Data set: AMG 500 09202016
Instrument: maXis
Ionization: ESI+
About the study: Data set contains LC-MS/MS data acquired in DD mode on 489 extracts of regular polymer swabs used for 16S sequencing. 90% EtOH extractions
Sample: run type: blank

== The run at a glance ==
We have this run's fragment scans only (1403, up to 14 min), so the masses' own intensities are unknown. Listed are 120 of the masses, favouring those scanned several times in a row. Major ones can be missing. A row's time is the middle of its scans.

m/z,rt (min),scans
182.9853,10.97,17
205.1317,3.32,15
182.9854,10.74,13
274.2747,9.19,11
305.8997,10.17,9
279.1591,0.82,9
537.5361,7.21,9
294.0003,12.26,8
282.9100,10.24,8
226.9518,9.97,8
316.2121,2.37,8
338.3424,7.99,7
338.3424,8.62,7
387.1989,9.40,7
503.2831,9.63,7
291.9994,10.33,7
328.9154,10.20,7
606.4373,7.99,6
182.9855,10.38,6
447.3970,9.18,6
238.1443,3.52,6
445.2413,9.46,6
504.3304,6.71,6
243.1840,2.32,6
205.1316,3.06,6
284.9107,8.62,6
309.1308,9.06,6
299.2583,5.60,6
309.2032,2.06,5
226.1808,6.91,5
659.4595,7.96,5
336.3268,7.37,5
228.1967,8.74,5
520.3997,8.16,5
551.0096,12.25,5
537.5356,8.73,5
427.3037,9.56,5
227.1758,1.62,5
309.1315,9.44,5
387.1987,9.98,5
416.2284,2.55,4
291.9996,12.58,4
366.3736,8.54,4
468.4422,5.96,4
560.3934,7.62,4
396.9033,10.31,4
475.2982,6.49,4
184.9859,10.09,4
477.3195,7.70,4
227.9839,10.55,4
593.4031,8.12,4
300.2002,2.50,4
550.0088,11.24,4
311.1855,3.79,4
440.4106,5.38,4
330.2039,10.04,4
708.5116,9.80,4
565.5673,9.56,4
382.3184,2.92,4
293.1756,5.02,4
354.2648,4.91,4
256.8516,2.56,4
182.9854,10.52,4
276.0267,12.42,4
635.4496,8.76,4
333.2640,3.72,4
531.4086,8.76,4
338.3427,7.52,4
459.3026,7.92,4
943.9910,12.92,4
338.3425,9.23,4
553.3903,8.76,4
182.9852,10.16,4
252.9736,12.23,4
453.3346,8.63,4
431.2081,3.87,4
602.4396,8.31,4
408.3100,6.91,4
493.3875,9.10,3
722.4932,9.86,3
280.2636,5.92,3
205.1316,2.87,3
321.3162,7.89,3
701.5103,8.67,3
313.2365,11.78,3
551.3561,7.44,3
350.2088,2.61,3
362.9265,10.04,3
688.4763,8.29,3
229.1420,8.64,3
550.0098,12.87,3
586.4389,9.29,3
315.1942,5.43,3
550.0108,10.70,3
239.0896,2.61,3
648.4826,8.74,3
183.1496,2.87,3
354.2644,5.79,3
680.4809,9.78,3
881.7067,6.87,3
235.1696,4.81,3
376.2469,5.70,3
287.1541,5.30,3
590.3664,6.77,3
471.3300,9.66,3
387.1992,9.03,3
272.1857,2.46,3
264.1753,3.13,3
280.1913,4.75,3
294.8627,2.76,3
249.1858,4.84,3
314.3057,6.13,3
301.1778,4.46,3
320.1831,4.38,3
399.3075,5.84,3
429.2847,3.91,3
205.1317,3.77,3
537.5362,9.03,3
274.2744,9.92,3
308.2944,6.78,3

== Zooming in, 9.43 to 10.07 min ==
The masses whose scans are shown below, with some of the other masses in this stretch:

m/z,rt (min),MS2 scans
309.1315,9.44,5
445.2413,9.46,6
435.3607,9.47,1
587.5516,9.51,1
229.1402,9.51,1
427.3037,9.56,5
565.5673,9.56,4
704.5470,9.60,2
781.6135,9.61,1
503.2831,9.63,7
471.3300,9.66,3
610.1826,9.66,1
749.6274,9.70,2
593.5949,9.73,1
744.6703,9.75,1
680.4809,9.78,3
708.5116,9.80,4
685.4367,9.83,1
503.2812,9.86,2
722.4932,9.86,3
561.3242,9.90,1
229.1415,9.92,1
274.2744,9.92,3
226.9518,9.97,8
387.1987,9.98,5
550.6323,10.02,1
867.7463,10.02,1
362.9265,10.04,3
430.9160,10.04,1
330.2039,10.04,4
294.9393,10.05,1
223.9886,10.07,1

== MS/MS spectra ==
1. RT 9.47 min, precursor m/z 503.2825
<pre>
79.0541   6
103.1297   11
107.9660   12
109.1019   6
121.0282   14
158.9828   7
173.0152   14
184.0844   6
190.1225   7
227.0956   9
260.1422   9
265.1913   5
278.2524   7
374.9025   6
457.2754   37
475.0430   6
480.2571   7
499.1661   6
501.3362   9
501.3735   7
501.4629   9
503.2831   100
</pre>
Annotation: Mass differences fit CH2O2 to 457.2754. By mass alone: 109.1019 C8H13+, 79.0541 C6H7+.

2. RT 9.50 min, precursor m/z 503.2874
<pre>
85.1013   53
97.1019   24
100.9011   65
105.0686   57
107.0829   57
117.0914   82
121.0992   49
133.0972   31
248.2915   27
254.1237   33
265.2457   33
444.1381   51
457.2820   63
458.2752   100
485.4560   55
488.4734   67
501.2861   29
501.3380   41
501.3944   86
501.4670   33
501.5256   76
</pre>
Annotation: Mass differences fit CH2O2 to 457.2820. By mass alone: 117.0914 C6H13O2+, 97.1019 C7H13+, 85.1013 C6H13+.

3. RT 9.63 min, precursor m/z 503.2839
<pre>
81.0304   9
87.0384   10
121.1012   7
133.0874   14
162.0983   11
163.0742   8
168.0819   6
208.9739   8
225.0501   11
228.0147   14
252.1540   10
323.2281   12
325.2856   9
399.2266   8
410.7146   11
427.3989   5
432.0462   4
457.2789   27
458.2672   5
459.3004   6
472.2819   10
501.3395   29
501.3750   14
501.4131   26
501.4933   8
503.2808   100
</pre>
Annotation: Mass differences fit CH2O2 to 457.2789. By mass alone: 121.1012 C9H13+.

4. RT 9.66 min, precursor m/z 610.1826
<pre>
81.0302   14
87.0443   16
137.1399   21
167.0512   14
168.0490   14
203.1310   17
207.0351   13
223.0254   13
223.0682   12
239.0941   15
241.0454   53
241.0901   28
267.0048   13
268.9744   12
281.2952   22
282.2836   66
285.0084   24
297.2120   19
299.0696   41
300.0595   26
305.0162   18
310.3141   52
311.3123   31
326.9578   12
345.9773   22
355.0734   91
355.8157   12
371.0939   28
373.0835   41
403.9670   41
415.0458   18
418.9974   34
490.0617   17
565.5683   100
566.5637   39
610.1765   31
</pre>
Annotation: By mass alone: 87.0443 C4H7O2+.

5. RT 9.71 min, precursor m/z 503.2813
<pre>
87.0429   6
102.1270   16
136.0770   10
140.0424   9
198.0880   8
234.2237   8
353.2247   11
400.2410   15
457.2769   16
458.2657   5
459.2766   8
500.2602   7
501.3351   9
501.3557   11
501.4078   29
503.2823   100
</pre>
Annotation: Mass differences fit CH2O2 to 457.2769. By mass alone: 102.1270 C6H16N+, 87.0429 C4H7O2+.

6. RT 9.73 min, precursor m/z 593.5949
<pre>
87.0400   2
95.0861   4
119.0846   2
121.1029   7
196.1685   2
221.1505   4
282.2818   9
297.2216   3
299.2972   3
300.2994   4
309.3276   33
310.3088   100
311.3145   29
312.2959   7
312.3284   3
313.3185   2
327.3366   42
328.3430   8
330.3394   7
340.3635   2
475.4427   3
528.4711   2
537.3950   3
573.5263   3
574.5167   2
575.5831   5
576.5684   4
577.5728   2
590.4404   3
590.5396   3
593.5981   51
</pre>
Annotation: Ion C38H77N2O2+, likely [M+H]+ of C38H76N2O2; structure open.
Peaks:
309.3276 = C20H41N2+
310.3088 = C20H40NO+
327.3366 = C20H43N2O+
575.5831 = C38H75N2O+ loss of H2O
576.5684 = C38H74NO2+ loss of NH3
593.5981 = C38H77N2O2+ precursor
Structure candidates for C38H76N2O2 [M+H]+, most likely first:
0.51 CCCCCCCCCCCCCCCCCC(=O)NCCNC(=O)CCCCCCCCCCCCCCCCC
0.49 not listed

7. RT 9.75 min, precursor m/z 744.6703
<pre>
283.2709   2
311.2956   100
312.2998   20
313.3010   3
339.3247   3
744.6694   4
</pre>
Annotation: Ion C44H90NO7+, likely [M+NH4]+ of C44H86O7; structure open. Class: Glycerolipids.
Peaks:
311.2956 = C20H39O2+
744.6694 = C44H90NO7+ precursor
Structure candidates for C44H86O7 [M+NH4]+, most likely first:
0.48 CCCCCCCCCCCCCCCCCC(=O)OCCOCCOCCOCCOC(=O)CCCCCCCCCCCCCCCCC
0.07 CC(C)CCCCCCCCCCCCCCC(=O)OCCOCCOCCOCCOC(=O)CCCCCCCCCCCCCCC(C)C
0.45 not listed

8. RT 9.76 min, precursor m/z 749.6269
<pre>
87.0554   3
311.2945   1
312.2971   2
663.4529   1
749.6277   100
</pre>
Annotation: Appears at about the same time as scan 7, and together they fit one molecule, C44H86O7, as [M+NH4]+ there and [M+Na]+ here. So this ion is probably C44H86NaO7+.

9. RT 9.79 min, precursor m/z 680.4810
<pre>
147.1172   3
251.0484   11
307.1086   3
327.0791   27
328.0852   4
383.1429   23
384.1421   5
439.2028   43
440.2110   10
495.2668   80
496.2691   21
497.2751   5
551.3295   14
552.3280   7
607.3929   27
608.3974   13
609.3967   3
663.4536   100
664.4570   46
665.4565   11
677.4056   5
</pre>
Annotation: [M+NH4]+ of C42H63O4P; probably Tris(2,4-di-tert-butylphenyl)phosphate, CC(C)(C)c1ccc(OP(=O)(Oc2ccc(C(C)(C)C)cc2C(C)(C)C)Oc2ccc(C(C)(C)C)cc2C(C)(C)C)c(C(C)(C)C)c1 or a near isomer. Class: Organic phosphoric acids and derivatives.
Peaks:
439.2028 = C26H32O4P+
440.2110 = C26H33O4P+•
495.2668 = C30H40O4P+
551.3295 = C34H48O4P+
607.3929 = C38H56O4P+ loss of C4H11N
663.4536 = C42H64O4P+ loss of NH3
665.4565 = C41H64NO4P+•
Structure candidates for C42H63O4P [M+NH4]+, most likely first:
0.39 Tris(2,4-di-tert-butylphenyl)phosphate, CC(C)(C)c1ccc(OP(=O)(Oc2ccc(C(C)(C)C)cc2C(C)(C)C)Oc2ccc(C(C)(C)C)cc2C(C)(C)C)c(C(C)(C)C)c1
0.61 not listed

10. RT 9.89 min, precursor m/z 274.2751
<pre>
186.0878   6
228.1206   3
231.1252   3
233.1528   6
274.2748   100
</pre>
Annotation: Tentative composition C16H36NO2+.

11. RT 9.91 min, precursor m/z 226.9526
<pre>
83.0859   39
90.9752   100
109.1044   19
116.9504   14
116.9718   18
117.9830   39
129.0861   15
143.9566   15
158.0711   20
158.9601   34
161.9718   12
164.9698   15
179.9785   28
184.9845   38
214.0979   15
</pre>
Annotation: Likely salt cluster ion. This scan alone may not settle the call.

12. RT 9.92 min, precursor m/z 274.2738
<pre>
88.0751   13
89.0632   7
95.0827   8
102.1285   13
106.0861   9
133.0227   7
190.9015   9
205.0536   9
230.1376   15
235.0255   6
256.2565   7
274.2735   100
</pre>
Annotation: Tentative composition C16H36NO2+.

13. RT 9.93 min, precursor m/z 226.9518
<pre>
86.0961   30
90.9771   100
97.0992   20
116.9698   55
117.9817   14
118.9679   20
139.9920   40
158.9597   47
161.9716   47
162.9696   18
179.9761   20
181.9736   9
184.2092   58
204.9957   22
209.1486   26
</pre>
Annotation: Likely salt cluster ion. This scan alone may not settle the call.

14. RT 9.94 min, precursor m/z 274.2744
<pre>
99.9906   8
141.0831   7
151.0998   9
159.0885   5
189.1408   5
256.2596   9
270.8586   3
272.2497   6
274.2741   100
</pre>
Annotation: Tentative composition C16H36NO2+.

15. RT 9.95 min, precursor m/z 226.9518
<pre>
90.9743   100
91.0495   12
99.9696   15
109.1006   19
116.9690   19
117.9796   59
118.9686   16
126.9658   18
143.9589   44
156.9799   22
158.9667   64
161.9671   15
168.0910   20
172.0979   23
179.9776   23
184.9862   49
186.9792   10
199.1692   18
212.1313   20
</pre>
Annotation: Likely salt cluster ion.

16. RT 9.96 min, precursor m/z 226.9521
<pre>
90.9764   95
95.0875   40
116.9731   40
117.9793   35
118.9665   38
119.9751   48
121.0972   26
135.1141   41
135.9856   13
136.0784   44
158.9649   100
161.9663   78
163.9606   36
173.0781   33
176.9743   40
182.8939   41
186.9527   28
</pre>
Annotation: Likely salt cluster ion. This scan alone may not settle the call.

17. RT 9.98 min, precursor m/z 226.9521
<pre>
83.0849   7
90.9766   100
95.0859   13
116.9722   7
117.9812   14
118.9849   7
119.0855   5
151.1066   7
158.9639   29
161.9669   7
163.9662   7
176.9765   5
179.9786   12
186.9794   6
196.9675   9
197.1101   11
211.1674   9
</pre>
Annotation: Likely salt cluster ion.

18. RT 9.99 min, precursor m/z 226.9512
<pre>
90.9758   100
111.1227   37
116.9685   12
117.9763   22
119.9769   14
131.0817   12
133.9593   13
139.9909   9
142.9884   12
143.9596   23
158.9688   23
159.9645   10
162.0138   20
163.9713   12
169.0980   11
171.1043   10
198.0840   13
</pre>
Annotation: Likely salt cluster ion. This scan alone may not settle the call.

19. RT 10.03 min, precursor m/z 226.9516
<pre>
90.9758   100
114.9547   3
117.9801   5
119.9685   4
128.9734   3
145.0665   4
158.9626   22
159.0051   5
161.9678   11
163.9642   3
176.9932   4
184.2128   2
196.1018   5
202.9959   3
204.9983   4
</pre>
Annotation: Likely salt cluster ion.

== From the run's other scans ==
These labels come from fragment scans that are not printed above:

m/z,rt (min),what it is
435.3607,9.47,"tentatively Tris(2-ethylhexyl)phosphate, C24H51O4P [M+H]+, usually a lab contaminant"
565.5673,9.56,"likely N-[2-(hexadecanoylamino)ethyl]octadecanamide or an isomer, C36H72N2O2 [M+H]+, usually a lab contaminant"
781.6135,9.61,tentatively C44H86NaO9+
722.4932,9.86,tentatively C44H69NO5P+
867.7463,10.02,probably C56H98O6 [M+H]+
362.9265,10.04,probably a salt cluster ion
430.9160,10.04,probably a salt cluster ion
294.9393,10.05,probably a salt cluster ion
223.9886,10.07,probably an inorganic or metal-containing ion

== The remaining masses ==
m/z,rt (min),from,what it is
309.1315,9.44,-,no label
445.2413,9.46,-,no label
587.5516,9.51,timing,"probably [M+Na]+ of the molecule that gives 565.5673 (likely N-[2-(hexadecanoylamino)ethyl]octadecanamide or an isomer), usually a lab contaminant"
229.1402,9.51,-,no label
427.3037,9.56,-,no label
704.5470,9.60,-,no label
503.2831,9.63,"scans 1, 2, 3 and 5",no label
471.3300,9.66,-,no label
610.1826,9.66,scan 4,no label
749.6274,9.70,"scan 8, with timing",probably [M+Na]+ of the molecule that gives 744.6703 (C44H86O7)
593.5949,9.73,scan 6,probably C38H76N2O2 [M+H]+
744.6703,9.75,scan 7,probably C44H86O7 [M+NH4]+
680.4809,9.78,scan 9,"likely Tris(2,4-di-tert-butylphenyl)phosphate or an isomer, C42H63O4P [M+NH4]+, usually a lab contaminant"
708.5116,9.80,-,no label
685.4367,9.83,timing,"probably [M+Na]+ of the molecule that gives 680.4809 (likely Tris(2,4-di-tert-butylphenyl)phosphate or an isomer), usually a lab contaminant"
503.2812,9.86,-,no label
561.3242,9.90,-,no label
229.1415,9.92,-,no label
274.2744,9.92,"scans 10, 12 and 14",tentatively C16H36NO2+
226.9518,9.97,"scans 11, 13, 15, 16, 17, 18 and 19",probably a salt cluster ion
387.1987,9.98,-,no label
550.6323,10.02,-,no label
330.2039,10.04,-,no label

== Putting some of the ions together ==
- At 9.56 min, 2 masses probably come from one molecule, likely N-[2-(hexadecanoylamino)ethyl]octadecanamide or an isomer (C36H72N2O2), usually a lab contaminant: 565.5673 [M+H]+ and 587.5516 [M+Na]+.
- At 9.75 min, 2 masses probably come from one molecule, C44H86O7: 744.6703 [M+NH4]+ and 749.6274 [M+Na]+.
- At 9.78 min, 2 masses probably come from one molecule, likely Tris(2,4-di-tert-butylphenyl)phosphate or an isomer (C42H63O4P), usually a lab contaminant: 680.4809 [M+NH4]+ and 685.4367 [M+Na]+.